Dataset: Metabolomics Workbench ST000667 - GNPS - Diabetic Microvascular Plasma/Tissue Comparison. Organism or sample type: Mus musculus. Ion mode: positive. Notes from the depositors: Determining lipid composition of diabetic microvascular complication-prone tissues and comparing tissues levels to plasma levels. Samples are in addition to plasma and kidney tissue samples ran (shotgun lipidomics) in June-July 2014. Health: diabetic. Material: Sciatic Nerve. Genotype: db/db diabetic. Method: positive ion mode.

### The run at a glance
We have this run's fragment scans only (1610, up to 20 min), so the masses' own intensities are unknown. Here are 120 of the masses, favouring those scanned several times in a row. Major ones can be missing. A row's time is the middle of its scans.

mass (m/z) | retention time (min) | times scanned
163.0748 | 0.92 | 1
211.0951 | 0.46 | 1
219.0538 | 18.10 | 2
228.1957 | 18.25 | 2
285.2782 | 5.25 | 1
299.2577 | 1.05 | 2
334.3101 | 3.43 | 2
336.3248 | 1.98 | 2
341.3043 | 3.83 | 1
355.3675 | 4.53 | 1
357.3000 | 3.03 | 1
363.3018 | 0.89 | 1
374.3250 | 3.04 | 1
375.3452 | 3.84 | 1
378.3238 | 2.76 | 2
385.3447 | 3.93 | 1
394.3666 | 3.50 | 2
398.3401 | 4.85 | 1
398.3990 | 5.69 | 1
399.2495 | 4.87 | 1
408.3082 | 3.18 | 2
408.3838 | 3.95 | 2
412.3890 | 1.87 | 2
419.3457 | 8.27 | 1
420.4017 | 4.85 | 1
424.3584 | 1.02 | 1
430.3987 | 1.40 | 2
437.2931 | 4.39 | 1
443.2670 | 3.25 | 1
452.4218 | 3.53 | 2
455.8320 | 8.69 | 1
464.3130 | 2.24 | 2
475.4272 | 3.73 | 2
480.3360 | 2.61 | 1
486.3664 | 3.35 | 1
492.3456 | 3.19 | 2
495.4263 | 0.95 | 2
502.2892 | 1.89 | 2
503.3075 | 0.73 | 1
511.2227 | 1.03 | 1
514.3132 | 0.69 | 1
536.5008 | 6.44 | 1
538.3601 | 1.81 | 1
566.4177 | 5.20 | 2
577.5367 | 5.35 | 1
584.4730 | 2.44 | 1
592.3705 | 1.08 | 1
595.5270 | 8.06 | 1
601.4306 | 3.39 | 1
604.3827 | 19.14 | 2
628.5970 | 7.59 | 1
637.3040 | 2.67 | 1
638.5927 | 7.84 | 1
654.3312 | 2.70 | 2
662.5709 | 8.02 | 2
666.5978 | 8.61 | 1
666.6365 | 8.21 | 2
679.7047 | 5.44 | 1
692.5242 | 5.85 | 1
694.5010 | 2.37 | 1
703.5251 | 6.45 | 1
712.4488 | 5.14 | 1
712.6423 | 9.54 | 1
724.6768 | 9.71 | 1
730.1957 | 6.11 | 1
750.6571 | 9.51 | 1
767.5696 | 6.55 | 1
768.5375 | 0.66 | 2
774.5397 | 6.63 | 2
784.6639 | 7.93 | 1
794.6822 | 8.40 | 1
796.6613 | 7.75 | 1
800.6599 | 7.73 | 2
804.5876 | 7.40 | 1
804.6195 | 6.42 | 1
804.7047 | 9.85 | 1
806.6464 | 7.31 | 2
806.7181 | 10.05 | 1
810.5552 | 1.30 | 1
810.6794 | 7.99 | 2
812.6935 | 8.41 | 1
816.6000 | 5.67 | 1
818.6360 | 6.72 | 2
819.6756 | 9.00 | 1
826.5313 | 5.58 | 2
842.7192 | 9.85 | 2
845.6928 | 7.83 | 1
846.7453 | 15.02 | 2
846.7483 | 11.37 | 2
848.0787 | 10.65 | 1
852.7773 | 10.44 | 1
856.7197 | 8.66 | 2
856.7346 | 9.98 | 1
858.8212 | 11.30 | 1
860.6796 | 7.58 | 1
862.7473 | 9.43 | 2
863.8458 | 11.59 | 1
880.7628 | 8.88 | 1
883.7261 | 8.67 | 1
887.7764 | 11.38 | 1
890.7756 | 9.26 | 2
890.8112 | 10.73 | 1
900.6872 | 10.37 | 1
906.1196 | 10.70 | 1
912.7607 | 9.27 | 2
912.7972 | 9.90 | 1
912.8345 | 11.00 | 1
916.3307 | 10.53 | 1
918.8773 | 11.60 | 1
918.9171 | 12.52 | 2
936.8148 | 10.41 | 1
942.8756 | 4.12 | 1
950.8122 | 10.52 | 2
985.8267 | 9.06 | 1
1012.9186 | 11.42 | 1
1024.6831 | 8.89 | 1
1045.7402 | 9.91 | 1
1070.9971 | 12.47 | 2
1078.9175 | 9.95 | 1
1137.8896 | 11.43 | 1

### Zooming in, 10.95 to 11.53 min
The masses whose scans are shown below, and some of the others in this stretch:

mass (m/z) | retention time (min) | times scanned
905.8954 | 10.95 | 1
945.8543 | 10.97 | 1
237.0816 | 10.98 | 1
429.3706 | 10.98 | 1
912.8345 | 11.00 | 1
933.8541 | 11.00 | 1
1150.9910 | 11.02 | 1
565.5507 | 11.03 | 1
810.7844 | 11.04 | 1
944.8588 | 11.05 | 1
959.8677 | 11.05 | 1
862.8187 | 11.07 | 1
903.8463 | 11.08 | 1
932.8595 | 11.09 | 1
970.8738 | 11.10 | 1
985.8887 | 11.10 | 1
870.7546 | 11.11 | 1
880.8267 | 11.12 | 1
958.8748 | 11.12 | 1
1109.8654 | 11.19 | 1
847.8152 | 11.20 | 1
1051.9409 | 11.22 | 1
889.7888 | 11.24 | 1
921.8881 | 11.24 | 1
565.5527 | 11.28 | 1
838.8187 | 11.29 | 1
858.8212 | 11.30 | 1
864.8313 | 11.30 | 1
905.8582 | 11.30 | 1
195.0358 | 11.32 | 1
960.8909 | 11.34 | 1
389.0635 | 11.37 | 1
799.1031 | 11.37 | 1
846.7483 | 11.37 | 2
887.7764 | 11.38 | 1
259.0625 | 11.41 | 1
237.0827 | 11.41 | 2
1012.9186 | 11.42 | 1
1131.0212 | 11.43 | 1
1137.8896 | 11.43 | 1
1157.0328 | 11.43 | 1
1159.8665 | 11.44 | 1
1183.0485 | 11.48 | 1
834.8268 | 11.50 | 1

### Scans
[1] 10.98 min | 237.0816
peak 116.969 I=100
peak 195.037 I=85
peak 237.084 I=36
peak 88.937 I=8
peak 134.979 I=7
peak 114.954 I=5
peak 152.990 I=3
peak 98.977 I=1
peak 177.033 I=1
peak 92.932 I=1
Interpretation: Likely inorganic or metal-containing ion. (p = 0.93)

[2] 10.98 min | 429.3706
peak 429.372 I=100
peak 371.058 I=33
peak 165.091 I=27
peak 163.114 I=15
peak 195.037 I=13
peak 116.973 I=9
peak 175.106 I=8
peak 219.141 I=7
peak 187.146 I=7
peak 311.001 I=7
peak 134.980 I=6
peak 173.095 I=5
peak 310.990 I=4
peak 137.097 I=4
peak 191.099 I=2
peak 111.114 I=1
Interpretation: Composition C29H49O2+; not identified further. Possibly formed in the source.

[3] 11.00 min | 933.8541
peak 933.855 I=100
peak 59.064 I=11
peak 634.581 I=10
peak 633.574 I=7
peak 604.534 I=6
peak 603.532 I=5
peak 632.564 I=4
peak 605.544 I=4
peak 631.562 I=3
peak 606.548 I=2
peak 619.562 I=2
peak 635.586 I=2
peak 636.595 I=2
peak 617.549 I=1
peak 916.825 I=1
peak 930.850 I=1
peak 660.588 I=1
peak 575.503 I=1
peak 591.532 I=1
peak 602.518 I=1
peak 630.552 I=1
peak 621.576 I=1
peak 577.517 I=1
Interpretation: Tentative composition C58H113N2O6+. This ion alone may not settle the call. (p = 0.89).
Annotated peaks: 604.534 C38H70NO4+ | 605.544 C34H73N2O6+ | 606.548 C38H72NO4+ | 619.562 C35H75N2O6+ | 631.562 C36H75N2O6+ | 632.564 C40H74NO4+ | 633.574 C40H75NO4+• | 634.581 C40H76NO4+ | 636.595 C40H78NO4+ | 933.855 precursor

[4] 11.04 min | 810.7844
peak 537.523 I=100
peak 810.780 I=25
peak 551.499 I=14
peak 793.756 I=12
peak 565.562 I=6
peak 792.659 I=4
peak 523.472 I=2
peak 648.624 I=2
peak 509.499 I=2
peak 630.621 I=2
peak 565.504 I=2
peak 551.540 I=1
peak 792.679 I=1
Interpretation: No formula scored well. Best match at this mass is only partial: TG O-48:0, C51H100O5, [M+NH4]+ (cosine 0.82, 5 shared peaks).

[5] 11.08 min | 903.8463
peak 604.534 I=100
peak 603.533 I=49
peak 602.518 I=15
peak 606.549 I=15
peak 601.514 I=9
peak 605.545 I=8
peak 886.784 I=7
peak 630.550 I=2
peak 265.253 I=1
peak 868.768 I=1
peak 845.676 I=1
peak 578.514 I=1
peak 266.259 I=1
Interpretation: Tentative composition C57H111N2O5+. This ion alone may not settle the call. (p = 0.80).
Annotated peaks: 603.533 C39H71O4+ | 604.534 C38H70NO4+ | 606.549 C38H72NO4+

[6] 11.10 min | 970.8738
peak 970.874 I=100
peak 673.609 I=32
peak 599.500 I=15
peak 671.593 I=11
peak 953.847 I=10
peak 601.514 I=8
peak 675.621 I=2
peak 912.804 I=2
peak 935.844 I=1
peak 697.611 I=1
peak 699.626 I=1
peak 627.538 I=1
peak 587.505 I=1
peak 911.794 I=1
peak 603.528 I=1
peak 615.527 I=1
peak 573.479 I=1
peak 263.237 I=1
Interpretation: Composition C62H116NO6+; not identified further.

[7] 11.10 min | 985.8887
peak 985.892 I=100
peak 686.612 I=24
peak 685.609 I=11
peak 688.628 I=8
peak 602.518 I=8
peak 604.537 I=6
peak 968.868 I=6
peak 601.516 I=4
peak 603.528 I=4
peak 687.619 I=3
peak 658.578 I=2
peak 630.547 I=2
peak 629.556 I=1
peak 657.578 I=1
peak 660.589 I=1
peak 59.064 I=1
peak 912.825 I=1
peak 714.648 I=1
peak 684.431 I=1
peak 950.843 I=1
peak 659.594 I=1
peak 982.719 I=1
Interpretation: Tentative composition C63H118NO6+. The selected precursor is its M+1 isotope peak. (p = 0.71)

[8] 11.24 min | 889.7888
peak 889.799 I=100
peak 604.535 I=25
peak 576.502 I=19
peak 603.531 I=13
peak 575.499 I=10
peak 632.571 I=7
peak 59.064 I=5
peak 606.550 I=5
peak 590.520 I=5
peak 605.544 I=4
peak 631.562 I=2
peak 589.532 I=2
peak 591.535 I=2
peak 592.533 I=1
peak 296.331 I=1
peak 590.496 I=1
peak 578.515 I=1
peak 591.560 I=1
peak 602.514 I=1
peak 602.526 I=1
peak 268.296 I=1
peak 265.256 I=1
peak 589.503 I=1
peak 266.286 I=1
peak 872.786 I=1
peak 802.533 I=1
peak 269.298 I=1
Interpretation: Tentative composition C55H105N2O6+. This ion alone may not settle the call. (p = 0.51).
Annotated peaks: 296.331 C20H42N+ | 575.499 C32H67N2O6+ | 576.502 C36H66NO4+ | 578.515 C36H68NO4+ | 589.532 C37H69N2O3+ | 590.520 C37H68NO4+ | 592.533 C37H70NO4+ | 602.514 C38H68NO4+ | 603.531 C34H71N2O6+ | 604.535 C38H70NO4+ | 605.544 C34H73N2O6+ | 606.550 C38H72NO4+ | 631.562 C36H75N2O6+ | 889.799 precursor

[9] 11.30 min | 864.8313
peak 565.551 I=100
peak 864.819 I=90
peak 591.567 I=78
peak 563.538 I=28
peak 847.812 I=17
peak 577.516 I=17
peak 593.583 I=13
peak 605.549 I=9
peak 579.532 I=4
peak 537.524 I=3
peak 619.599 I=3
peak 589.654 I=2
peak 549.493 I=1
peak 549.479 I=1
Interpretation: Composition C55H110NO5+; not identified further. This scan alone may not settle the call.

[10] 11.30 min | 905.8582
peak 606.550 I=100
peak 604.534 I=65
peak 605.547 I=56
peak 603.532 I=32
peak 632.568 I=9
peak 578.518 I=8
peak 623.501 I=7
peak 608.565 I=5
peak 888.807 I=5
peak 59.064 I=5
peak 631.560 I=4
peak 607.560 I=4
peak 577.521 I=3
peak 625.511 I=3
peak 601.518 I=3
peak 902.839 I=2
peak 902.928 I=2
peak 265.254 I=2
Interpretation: Tentative composition C57H113N2O5+. This ion alone may not settle the call.

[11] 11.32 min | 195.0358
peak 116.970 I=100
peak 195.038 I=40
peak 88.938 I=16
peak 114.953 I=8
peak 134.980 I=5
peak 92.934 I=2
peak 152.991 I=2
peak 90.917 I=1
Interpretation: Likely inorganic or metal-containing ion. (p = 0.80)

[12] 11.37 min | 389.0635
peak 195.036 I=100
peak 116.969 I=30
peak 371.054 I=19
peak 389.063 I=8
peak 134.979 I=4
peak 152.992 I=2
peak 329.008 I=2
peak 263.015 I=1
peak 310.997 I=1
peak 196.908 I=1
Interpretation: Possibly a dimer of the ion at 195.036. Neutral losses: H2O to 371.054. No formula scored well. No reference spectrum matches.

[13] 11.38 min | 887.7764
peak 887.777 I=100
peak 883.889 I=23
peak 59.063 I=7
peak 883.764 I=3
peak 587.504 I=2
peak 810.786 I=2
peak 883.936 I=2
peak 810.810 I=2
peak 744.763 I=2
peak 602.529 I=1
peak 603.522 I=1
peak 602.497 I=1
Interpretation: Tentative composition C55H103N2O6+. This ion alone may not settle the call.

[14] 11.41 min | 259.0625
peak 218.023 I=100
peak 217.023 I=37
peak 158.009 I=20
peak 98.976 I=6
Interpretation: Likely metal adduct ion. (p = 0.59)

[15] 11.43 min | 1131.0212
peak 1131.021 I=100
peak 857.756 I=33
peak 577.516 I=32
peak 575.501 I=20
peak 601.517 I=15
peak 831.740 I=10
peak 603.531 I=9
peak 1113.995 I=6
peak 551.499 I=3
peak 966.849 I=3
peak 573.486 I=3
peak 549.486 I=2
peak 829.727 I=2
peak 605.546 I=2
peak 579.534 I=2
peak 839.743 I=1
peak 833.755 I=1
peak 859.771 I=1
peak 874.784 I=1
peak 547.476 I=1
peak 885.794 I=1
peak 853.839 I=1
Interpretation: C71H136NO8+; most likely C71H132O8 as [M+NH4]+. No structure assigned.

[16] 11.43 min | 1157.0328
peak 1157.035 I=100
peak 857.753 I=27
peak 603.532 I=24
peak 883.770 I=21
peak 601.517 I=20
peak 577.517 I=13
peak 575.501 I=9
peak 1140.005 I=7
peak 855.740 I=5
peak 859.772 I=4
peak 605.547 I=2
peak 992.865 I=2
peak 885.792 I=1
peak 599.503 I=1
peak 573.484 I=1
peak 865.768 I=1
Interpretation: Composition C73H138NO8+; not identified further.

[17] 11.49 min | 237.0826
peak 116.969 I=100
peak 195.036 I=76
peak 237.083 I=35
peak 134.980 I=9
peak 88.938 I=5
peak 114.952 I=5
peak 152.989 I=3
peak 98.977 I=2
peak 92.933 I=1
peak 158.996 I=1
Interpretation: Likely inorganic or metal-containing ion. (p = 0.93)

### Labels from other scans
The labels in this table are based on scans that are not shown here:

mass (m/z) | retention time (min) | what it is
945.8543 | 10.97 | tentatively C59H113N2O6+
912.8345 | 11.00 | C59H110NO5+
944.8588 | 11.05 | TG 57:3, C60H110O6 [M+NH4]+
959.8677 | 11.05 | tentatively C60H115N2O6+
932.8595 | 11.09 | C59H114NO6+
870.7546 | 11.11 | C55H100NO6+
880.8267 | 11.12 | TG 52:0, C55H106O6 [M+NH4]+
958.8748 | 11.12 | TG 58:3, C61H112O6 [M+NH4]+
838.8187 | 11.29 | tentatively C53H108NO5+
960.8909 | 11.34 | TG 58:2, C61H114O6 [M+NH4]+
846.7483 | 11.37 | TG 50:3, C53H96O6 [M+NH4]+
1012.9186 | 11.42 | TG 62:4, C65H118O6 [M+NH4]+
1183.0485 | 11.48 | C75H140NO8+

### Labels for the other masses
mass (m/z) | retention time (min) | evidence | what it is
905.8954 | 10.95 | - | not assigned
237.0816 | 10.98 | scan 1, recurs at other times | probably an inorganic or metal-containing ion (perhaps background, or a peak's tail)
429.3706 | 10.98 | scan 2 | probably C29H49O2+
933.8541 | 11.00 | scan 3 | tentatively C58H113N2O6+
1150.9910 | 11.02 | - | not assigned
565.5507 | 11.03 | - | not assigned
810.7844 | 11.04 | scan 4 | not assigned
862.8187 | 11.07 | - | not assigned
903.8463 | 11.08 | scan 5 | tentatively C57H111N2O5+
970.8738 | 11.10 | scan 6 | probably C62H116NO6+
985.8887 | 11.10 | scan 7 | perhaps an isotope peak of C63H118NO6+
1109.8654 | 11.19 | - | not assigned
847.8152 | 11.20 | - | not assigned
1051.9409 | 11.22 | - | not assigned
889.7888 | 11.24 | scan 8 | tentatively C55H105N2O6+
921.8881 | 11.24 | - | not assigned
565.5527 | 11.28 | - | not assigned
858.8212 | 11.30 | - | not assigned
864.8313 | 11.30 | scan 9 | probably C55H110NO5+
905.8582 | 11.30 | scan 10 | tentatively C57H113N2O5+
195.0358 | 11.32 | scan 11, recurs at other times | probably an inorganic or metal-containing ion (perhaps background, or a peak's tail)
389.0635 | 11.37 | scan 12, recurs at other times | not assigned (perhaps background, or a peak's tail)
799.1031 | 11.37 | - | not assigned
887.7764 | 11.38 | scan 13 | tentatively C55H103N2O6+
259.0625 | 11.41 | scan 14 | probably a metal adduct ion
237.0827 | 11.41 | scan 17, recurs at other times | probably an inorganic or metal-containing ion (perhaps background, or a peak's tail)
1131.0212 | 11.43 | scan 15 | probably C71H132O8 [M+NH4]+
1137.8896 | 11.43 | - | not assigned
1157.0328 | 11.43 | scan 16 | probably C73H138NO8+
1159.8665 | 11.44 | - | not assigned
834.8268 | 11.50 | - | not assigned